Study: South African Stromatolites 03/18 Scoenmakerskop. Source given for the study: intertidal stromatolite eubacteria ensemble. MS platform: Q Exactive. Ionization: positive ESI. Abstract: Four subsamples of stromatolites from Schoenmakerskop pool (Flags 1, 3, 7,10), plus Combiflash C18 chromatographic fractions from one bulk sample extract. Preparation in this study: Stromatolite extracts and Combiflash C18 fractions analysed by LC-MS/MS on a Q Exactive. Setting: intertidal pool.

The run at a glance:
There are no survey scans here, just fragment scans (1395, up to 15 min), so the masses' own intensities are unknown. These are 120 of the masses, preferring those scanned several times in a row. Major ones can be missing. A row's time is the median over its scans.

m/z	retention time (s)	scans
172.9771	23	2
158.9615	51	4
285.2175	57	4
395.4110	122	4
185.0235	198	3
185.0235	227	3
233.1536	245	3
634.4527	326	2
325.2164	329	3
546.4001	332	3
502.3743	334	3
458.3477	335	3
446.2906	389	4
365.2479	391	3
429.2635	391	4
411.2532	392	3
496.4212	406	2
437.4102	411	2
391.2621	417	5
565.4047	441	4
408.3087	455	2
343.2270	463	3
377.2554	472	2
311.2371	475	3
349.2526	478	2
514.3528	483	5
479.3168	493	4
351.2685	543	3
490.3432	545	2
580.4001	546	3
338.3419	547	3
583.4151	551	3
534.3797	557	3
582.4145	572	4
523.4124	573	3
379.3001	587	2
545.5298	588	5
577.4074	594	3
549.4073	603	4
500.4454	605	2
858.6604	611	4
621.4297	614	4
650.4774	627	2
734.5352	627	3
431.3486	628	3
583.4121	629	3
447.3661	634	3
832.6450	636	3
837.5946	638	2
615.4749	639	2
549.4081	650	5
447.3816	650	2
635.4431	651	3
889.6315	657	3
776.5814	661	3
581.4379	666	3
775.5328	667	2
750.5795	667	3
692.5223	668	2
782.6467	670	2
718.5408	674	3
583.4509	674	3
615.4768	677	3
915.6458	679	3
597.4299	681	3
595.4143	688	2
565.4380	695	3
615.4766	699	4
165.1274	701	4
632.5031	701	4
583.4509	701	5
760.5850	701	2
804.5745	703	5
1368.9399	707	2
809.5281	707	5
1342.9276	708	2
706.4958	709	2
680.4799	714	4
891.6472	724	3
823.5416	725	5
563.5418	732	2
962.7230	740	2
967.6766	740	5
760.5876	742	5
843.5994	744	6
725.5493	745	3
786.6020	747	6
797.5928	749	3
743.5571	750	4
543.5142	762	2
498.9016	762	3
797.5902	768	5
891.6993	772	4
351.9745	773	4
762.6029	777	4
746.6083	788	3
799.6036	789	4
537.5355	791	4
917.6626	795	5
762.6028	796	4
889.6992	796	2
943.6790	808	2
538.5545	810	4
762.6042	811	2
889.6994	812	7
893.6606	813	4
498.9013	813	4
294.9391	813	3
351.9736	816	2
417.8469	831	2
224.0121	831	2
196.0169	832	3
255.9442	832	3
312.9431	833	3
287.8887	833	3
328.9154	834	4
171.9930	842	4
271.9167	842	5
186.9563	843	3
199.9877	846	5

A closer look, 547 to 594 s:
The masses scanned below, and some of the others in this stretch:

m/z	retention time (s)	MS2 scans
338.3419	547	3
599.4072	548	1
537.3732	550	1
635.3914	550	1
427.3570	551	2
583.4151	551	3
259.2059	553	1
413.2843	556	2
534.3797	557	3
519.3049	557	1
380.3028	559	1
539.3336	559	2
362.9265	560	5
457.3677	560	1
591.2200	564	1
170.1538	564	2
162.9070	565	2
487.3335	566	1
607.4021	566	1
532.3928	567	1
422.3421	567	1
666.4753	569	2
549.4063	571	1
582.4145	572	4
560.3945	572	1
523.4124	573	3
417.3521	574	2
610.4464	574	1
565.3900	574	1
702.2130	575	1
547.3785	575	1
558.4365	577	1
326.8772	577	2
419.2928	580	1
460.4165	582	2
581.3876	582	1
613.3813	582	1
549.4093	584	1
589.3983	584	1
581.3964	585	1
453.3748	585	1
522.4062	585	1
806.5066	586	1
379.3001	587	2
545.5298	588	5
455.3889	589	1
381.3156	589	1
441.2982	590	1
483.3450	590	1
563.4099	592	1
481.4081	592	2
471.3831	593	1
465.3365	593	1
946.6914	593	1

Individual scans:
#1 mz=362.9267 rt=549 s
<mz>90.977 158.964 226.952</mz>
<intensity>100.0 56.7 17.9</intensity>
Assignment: Likely salt cluster ion. Confidence 0.80.

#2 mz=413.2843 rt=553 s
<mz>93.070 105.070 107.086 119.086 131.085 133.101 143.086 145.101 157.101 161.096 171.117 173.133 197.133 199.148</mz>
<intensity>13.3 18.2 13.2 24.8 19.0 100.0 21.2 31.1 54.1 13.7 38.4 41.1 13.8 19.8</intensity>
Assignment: Level 4: C30H37O+.
Assigned peaks: 199.148 = C15H19+ | 197.133 = C15H17+ | 173.133 = C13H17+ | 171.117 = C13H15+ | 161.096 = C11H13O+ | 157.101 = C12H13+ | 145.101 = C11H13+ | 143.086 = C11H11+ | 131.085 = C10H11+ | 119.086 = C9H11+ | 107.086 = C8H11+ | 105.070 = C8H9+ | 93.070 = C7H9+

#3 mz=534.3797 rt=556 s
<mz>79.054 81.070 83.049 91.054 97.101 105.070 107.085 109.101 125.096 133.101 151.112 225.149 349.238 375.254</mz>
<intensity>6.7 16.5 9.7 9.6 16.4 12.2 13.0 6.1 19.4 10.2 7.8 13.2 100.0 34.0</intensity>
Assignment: Best ion formula, uncertain: C31H52NO6+.
Assigned peaks: 375.254 = C23H35O4+ | 349.238 = C21H33O4+ | 225.149 = C13H21O3+ | 151.112 = C10H15O+ | 125.096 = C8H13O+ | 109.101 = C8H13+ | 107.085 = C8H11+ | 105.070 = C8H9+ | 97.101 = C7H13+ | 91.054 = C7H7+ | 83.049 = C5H7O+ | 81.070 = C6H9+ | 79.054 = C6H7+

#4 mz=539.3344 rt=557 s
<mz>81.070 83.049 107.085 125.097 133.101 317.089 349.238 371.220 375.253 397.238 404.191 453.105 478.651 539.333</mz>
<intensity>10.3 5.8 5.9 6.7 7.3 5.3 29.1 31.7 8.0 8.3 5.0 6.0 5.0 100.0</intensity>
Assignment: Best ion formula, uncertain: C31H48NaO6+.
Assigned peaks: 539.333 = C31H48NaO6+ precursor | 397.238 = C25H33O4+ | 375.253 = C23H35O4+ | 371.220 = C21H32NaO4+ | 349.238 = C21H33O4+ | 125.097 = C8H13O+ | 107.085 = C8H11+ | 83.049 = C5H7O+ | 81.070 = C6H9+

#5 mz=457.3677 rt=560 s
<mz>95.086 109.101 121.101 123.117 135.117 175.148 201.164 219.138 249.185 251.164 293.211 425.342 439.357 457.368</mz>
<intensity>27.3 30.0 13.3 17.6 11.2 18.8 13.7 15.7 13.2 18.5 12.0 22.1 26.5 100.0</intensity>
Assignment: Ion formula C30H49O3+; adduct and structure open. Confidence 1.00.
Assigned peaks: 457.368 = C30H49O3+ precursor | 439.357 = C30H47O2+ (H2O lost) | 425.342 = C29H45O2+ (CH4O lost) | 293.211 = C18H29O3+ | 251.164 = C15H23O3+ | 249.185 = C16H25O2+ | 219.138 = C14H19O2+ | 201.164 = C15H21+ | 175.148 = C13H19+ | 135.117 = C10H15+ | 123.117 = C9H15+ | 109.101 = C8H13+ | 95.086 = C7H11+

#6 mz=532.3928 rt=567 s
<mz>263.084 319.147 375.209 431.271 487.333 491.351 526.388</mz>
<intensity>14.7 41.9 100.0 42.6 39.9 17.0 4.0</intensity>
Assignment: Ion formula C32H55NO3P+; adduct and structure open. Confidence 0.98. Class: Benzene and substituted derivatives.
Assigned peaks: 491.351 = C29H50NO3P+• | 487.333 = C30H48O3P+ (C2H7N lost) | 431.271 = C26H40O3P+ | 375.209 = C22H32O3P+ | 319.147 = C18H24O3P+ | 263.084 = C14H16O3P+

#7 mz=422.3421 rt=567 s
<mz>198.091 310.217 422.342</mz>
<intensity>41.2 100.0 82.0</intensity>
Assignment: Ion formula C29H44NO+; adduct and structure open. Confidence 1.00.
Assigned peaks: 422.342 = C29H44NO+ precursor | 310.217 = C21H28NO+ | 198.091 = C13H12NO+

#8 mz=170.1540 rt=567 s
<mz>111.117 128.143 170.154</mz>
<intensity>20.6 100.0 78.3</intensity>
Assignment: Likely formula C10H19NO ([M+H]+, ion C10H20NO+). Confidence 0.90.
Assigned peaks: 170.154 = C10H20NO+ precursor | 128.143 = C8H18N+ (C2H2O lost) | 111.117 = C8H15+ (C2H5NO lost)

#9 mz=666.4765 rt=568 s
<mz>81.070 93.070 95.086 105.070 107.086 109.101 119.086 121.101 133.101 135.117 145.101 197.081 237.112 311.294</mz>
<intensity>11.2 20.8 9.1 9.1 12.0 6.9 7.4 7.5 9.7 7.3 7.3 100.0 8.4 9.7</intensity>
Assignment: Likely formula C41H60O6 ([M+NH4]+, ion C41H64NO6+). Confidence 0.76.
Assigned peaks: 311.294 = C20H39O2+ | 237.112 = C13H17O4+ | 197.081 = C10H13O4+ | 145.101 = C11H13+ | 135.117 = C10H15+ | 119.086 = C9H11+ | 109.101 = C8H13+ | 107.086 = C8H11+ | 105.070 = C8H9+ | 95.086 = C7H11+ | 93.070 = C7H9+ | 81.070 = C6H9+

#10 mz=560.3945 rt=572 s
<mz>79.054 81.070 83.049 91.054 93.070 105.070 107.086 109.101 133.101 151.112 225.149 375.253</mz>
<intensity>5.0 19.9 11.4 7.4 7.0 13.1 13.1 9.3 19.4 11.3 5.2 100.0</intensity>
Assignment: Level 3: TG 30:6 | C33H50O6 | [M+NH4]+. Only the total of carbons and double bonds is known.
Assigned peaks: 375.253 = C23H35O4+ | 225.149 = C13H21O3+ | 151.112 = C10H15O+ | 109.101 = C8H13+ | 107.086 = C8H11+ | 105.070 = C8H9+ | 93.070 = C7H9+ | 91.054 = C7H7+ | 83.049 = C5H7O+ | 81.070 = C6H9+ | 79.054 = C6H7+

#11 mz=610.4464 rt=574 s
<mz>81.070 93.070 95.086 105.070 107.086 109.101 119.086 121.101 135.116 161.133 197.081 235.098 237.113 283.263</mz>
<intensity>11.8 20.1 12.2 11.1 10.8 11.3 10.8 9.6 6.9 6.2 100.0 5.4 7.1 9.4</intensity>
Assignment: Best ion formula, uncertain: C33H65NNaO5S+. This ion alone may not settle the call. Confidence 0.66.
Assigned peaks: 283.263 = C18H35O2+ | 237.113 = C13H17O4+ | 197.081 = C10H13O4+ | 161.133 = C12H17+ | 135.116 = C10H15+ | 119.086 = C9H11+ | 109.101 = C8H13+ | 107.086 = C8H11+ | 105.070 = C8H9+ | 95.086 = C7H11+ | 93.070 = C7H9+ | 81.070 = C6H9+

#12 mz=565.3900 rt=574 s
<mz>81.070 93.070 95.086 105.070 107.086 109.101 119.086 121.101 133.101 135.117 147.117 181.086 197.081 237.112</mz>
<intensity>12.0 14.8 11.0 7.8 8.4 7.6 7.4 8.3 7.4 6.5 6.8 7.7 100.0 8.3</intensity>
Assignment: Best ion formula, uncertain: C36H53O5+. Confidence 0.78.
Assigned peaks: 237.112 = C13H17O4+ | 197.081 = C10H13O4+ | 181.086 = C10H13O3+ | 147.117 = C11H15+ | 135.117 = C10H15+ | 119.086 = C9H11+ | 109.101 = C8H13+ | 107.086 = C8H11+ | 105.070 = C8H9+ | 95.086 = C7H11+ | 93.070 = C7H9+ | 81.070 = C6H9+

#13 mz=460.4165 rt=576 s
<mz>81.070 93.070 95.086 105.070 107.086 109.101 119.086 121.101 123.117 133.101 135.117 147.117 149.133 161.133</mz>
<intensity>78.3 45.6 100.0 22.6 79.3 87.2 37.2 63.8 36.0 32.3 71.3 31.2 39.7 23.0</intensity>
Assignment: Likely formula C30H50O2 ([M+NH4]+, ion C30H54NO2+). Confidence 0.95. Class: Prenol lipids.
Possible structures for C30H50O2 [M+NH4]+ (probability): diepoxysqualene, CC(=CCCC=C(C)CCC=C(C)CCC1OC1(C)C)CCC=C(C)CCC1OC1(C)C 0.20 | CC(=CCCC=C(C)CCC1OC1(C)C)CCC=C(C)CCC=C(C)CCC1OC1(C)C 0.03 | something else 0.77
Assigned peaks: 161.133 = C12H17+ | 149.133 = C11H17+ | 147.117 = C11H15+ | 135.117 = C10H15+ | 123.117 = C9H15+ | 119.086 = C9H11+ | 109.101 = C8H13+ | 107.086 = C8H11+ | 105.070 = C8H9+ | 95.086 = C7H11+ | 93.070 = C7H9+ | 81.070 = C6H9+

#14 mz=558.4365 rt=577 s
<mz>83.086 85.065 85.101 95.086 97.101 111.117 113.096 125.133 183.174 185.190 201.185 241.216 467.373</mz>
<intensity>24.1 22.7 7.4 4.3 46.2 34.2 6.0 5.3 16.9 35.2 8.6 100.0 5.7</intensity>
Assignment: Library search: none. Candidate ion formulas, none certain: C31H60NO7+ 0.89. Under C31H60NO7+: fragment formulas: 467.373 C28H51O5+, 241.216 C15H29O2+, 201.185 C12H25O2+, 185.190 C12H25O+, 183.174 C12H23O+, 125.133 C9H17+, 113.096 C7H13O+, 111.117 C8H15+, 97.101 C7H13+, 95.086 C7H11+, 85.101 C6H13+, 85.065 C5H9O+, 83.086 C6H11+.

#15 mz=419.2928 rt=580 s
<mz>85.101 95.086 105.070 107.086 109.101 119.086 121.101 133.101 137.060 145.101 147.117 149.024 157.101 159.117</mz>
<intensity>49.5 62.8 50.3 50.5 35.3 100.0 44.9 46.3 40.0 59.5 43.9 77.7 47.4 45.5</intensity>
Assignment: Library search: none. Candidate ion formulas, none certain: C22H44O5P+ 0.14. Fragments with one fitting formula: 159.117 C12H15+, 157.101 C12H13+, 147.117 C11H15+, 145.101 C11H13+, 119.086 C9H11+, 109.101 C8H13+, 107.086 C8H11+, 105.070 C8H9+, 95.086 C7H11+, 85.101 C6H13+.

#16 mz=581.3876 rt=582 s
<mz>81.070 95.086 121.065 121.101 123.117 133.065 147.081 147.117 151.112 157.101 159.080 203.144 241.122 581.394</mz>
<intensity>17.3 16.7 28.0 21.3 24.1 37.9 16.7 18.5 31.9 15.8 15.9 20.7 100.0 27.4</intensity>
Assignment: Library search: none. Candidate ion formulas, none certain: C29H57O11+ 0.21. Fragments with one fitting formula: 157.101 C12H13+, 151.112 C10H15O+, 147.117 C11H15+, 123.117 C9H15+, 121.065 C8H9O+, 95.086 C7H11+, 81.070 C6H9+.

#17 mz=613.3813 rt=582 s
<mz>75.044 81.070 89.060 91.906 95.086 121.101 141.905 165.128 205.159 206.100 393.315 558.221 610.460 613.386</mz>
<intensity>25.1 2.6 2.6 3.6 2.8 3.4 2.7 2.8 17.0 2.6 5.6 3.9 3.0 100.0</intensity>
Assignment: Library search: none. No formula scored well. Fragments with one fitting formula: 165.128 C11H17O+, 95.086 C7H11+, 89.060 C4H9O2+, 81.070 C6H9+, 75.044 C3H7O2+.

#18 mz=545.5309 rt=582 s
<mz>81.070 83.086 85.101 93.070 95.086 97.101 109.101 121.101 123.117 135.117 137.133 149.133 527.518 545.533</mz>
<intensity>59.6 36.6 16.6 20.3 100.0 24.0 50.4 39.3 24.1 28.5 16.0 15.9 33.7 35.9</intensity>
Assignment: Best ion formula, uncertain: C37H69O2+. Confidence 0.76.
Assigned peaks: 545.533 = C37H69O2+ precursor | 527.518 = C37H67O+ (H2O lost) | 149.133 = C11H17+ | 137.133 = C10H17+ | 135.117 = C10H15+ | 123.117 = C9H15+ | 109.101 = C8H13+ | 97.101 = C7H13+ | 95.086 = C7H11+ | 93.070 = C7H9+ | 85.101 = C6H13+ | 83.086 = C6H11+ | 81.070 = C6H9+

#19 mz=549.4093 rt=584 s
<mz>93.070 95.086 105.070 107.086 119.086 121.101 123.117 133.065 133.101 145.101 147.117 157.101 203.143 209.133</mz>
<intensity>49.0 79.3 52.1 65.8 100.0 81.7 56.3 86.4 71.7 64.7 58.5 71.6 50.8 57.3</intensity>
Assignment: Likely formula C40H52O ([M+H]+, ion C40H53O+). Confidence 0.75.
Assigned peaks: 209.133 = C16H17+ | 203.143 = C14H19O+ | 157.101 = C12H13+ | 147.117 = C11H15+ | 145.101 = C11H13+ | 133.065 = C9H9O+ | 123.117 = C9H15+ | 119.086 = C9H11+ | 107.086 = C8H11+ | 105.070 = C8H9+ | 95.086 = C7H11+ | 93.070 = C7H9+

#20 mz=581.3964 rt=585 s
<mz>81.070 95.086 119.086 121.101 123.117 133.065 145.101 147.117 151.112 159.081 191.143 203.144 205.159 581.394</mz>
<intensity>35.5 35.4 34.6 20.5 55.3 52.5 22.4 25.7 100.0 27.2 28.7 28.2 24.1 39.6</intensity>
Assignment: Likely formula C40H52O3 ([M+H]+, ion C40H53O3+). Confidence 0.83. Class: Prenol lipids. A better scan would help confirm this.
Possible structures for C40H52O3 [M+H]+ (probability): Phoenicoxanthin, CC(C=CC=C(C)C=CC1=C(C)C(=O)CCC1(C)C)=CC=CC=C(C)C=CC=C(C)C=CC1=C(C)C(=O)C(O)CC1(C)C 0.12 | something else 0.88
Assigned peaks: 581.394 = C40H53O3+ precursor | 205.159 = C14H21O+ | 203.144 = C14H19O+ | 191.143 = C13H19O+ | 159.081 = C11H11O+ | 151.112 = C10H15O+ | 147.117 = C11H15+ | 145.101 = C11H13+ | 133.065 = C9H9O+ | 123.117 = C9H15+ | 119.086 = C9H11+ | 95.086 = C7H11+ | 81.070 = C6H9+

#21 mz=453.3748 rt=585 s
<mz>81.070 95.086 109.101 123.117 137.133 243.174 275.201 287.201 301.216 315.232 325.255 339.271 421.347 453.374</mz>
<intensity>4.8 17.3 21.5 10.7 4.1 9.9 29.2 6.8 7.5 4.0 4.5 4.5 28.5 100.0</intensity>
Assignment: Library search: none. No formula scored well. Fragments with one fitting formula: 137.133 C10H17+, 123.117 C9H15+, 109.101 C8H13+, 95.086 C7H11+, 81.070 C6H9+.

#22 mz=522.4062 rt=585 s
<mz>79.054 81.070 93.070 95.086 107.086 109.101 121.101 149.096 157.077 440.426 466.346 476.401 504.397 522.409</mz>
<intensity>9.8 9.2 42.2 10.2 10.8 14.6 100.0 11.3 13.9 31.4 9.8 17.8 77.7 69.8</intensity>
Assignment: Best ion formula, uncertain: C33H52N3O2+. Confidence 0.57.
Possible structures for C33H51N3O2 [M+H]+ (probability): CC(C)=CCCC(C)(O)C1CCC2(C)C1C(=NO)CC1C3(C)Cc4cnc(C)nc4C(C)(C)C3CCC12C 0.15 | CC1(C)CCC2(C(=O)O)CCC3(C)C(=CCC4C5(C)Cc6cn(CCN)nc6C(C)(C)C5CCC43C)C2C1 0.08 | something else 0.77
Assigned peaks: 522.409 = C33H52N3O2+ precursor | 504.397 = C33H50N3O+ (H2O lost) | 476.401 = C32H50N3+ (CH2O2 lost) | 149.096 = C10H13O+ | 109.101 = C8H13+ | 107.086 = C8H11+ | 95.086 = C7H11+ | 93.070 = C7H9+ | 81.070 = C6H9+ | 79.054 = C6H7+

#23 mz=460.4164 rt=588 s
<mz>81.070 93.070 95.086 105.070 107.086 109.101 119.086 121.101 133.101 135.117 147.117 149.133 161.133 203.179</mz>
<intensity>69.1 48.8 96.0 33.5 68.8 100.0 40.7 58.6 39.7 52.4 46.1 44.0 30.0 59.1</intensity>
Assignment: Likely formula C30H50O2 ([M+NH4]+, ion C30H54NO2+). Confidence 0.94.
Possible structures for C30H50O2 [M+NH4]+ (probability): diepoxysqualene, CC(=CCCC=C(C)CCC=C(C)CCC1OC1(C)C)CCC=C(C)CCC1OC1(C)C 0.20 | CC(=CCCC=C(C)CCC1OC1(C)C)CCC=C(C)CCC=C(C)CCC1OC1(C)C 0.03 | something else 0.77
Assigned peaks: 203.179 = C15H23+ | 161.133 = C12H17+ | 149.133 = C11H17+ | 147.117 = C11H15+ | 135.117 = C10H15+ | 119.086 = C9H11+ | 109.101 = C8H13+ | 107.086 = C8H11+ | 105.070 = C8H9+ | 95.086 = C7H11+ | 93.070 = C7H9+ | 81.070 = C6H9+

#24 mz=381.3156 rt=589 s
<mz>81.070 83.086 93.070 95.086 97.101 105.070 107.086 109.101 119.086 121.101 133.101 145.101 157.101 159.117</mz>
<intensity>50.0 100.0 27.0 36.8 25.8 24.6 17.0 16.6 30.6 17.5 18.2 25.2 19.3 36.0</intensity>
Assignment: Best ion formula, uncertain: C27H41O+. Confidence 0.86.
Assigned peaks: 159.117 = C12H15+ | 157.101 = C12H13+ | 145.101 = C11H13+ | 119.086 = C9H11+ | 109.101 = C8H13+ | 107.086 = C8H11+ | 105.070 = C8H9+ | 97.101 = C7H13+ | 95.086 = C7H11+ | 93.070 = C7H9+ | 83.086 = C6H11+ | 81.070 = C6H9+

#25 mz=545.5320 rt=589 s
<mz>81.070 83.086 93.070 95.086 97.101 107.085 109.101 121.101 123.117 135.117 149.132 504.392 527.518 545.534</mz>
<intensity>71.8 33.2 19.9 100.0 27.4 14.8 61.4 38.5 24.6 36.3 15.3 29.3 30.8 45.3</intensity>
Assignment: Best ion formula, uncertain: C37H69O2+. Confidence 0.76.
Possible structures for C37H68O2 [M+H]+ (probability): heptatriaconta-9,28-diene-18,20-dione, CCCCCCCCC=CCCCCCCCC(=O)CC(=O)CCCCCCCC=CCCCCCCCC 0.05 | heptatriaconta-8,15-diene-2,21-dione, CCCCCCCCCCCCCCCCC(=O)CCCCC=CCCCCCC=CCCCCCC(C)=O 0.05 | nonadecyl (9Z,12Z,15Z)-octadeca-9,12,15-trienoate, CCC=CCC=CCC=CCCCCCCCC(=O)OCCCCCCCCCCCCCCCCCCC 0.04 | something else 0.86
Assigned peaks: 545.534 = C37H69O2+ precursor | 527.518 = C37H67O+ (H2O lost) | 149.132 = C11H17+ | 135.117 = C10H15+ | 123.117 = C9H15+ | 109.101 = C8H13+ | 107.085 = C8H11+ | 97.101 = C7H13+ | 95.086 = C7H11+ | 93.070 = C7H9+ | 83.086 = C6H11+ | 81.070 = C6H9+

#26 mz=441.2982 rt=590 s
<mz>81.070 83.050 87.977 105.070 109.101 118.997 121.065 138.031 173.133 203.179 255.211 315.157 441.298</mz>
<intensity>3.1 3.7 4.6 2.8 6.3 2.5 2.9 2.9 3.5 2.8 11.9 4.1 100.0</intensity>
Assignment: Tentatively Maxacalcitol, C=C1C(=CC=C2CCCC3(C)C2CCC3C(C)OCCC(C)(C)O)CC(O)CC1O or a related isomer (C26H42O4, [M+Na]+). Confidence 0.60. Class: Steroids and steroid derivatives.
Possible structures for C26H42O4 [M+Na]+ (probability): Maxacalcitol, C=C1C(=CC=C2CCCC3(C)C2CCC3C(C)OCCC(C)(C)O)CC(O)CC1O 0.47 | something else 0.53
Assigned peaks: 441.298 = C26H42NaO4+ precursor | 315.157 = C17H24NaO4+ | 255.211 = C19H27+ | 203.179 = C15H23+ | 173.133 = C13H17+ | 138.031 = C7H6O3+• | 121.065 = C8H9O+ | 109.101 = C8H13+ | 105.070 = C8H9+ | 83.050 = C5H7O+ | 81.070 = C6H9+

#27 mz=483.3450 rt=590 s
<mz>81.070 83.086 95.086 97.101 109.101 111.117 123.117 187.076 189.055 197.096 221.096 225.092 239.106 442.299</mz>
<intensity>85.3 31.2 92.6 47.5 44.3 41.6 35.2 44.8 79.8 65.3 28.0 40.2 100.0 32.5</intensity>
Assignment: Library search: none. Candidate ion formulas, none certain: C29H48NaO4+ 0.27; C24H52O7P+ 0.23. Fragments with one fitting formula: 123.117 C9H15+, 111.117 C8H15+, 109.101 C8H13+, 97.101 C7H13+, 95.086 C7H11+, 83.086 C6H11+, 81.070 C6H9+.

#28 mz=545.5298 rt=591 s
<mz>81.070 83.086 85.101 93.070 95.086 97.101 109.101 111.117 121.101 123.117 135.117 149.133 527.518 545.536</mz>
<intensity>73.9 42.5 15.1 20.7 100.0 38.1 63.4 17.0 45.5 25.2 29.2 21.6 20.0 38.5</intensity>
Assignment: Best ion formula, uncertain: C37H69O2+. Confidence 0.76.
Assigned peaks: 545.536 = C37H69O2+ precursor | 527.518 = C37H67O+ (H2O lost) | 149.133 = C11H17+ | 135.117 = C10H15+ | 123.117 = C9H15+ | 111.117 = C8H15+ | 109.101 = C8H13+ | 97.101 = C7H13+ | 95.086 = C7H11+ | 93.070 = C7H9+ | 85.101 = C6H13+ | 83.086 = C6H11+ | 81.070 = C6H9+

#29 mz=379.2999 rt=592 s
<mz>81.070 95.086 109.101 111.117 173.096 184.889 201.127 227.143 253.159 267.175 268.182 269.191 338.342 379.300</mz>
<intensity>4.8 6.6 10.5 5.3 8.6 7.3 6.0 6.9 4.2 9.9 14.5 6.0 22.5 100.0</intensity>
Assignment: Ion formula C27H39O+; adduct and structure open. Confidence 0.90.
Assigned peaks: 379.300 = C27H39O+ precursor | 269.191 = C19H25O+ | 268.182 = C19H24O+• | 267.175 = C19H23O+ | 253.159 = C18H21O+ | 227.143 = C16H19O+ | 201.127 = C14H17O+ | 173.096 = C12H13O+ | 111.117 = C8H15+ | 109.101 = C8H13+ | 95.086 = C7H11+ | 81.070 = C6H9+

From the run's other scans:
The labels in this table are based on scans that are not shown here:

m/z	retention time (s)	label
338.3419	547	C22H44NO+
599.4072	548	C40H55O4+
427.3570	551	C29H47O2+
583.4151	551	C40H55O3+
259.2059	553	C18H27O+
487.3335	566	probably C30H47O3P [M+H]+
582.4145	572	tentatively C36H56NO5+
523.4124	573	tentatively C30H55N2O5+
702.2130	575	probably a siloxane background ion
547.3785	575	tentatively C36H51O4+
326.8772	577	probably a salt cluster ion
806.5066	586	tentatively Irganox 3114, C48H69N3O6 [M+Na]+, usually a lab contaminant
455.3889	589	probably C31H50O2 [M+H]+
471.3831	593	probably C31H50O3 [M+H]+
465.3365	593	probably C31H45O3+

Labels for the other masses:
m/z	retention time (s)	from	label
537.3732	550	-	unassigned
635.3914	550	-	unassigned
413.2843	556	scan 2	C30H37O+
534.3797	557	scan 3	tentatively C31H52NO6+
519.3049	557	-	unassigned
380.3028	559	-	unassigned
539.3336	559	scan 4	tentatively C31H48NaO6+
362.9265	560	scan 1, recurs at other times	probably a salt cluster ion (perhaps background, or a peak's tail)
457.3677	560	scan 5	C30H49O3+
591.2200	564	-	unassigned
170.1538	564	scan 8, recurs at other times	probably C10H19NO [M+H]+ (perhaps background, or a peak's tail)
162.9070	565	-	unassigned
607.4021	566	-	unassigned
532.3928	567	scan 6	C32H55NO3P+
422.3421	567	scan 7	C29H44NO+
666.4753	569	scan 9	probably C41H60O6 [M+NH4]+
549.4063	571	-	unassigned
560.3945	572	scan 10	TG 30:6, C33H50O6 [M+NH4]+
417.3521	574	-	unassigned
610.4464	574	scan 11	tentatively C33H65NNaO5S+
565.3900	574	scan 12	tentatively C36H53O5+
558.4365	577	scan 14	unassigned
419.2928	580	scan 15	unassigned
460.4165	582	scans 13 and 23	probably C30H50O2 [M+NH4]+
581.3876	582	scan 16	unassigned
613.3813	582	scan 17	unassigned
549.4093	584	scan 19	probably C40H52O [M+H]+
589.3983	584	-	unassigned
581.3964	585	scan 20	probably C40H52O3 [M+H]+
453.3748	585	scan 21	unassigned
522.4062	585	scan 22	tentatively C33H52N3O2+
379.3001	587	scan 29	C27H39O+
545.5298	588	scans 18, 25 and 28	tentatively C37H69O2+
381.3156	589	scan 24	tentatively C27H41O+
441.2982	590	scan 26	tentatively Maxacalcitol or an isomer, C26H42O4 [M+Na]+
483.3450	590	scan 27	unassigned
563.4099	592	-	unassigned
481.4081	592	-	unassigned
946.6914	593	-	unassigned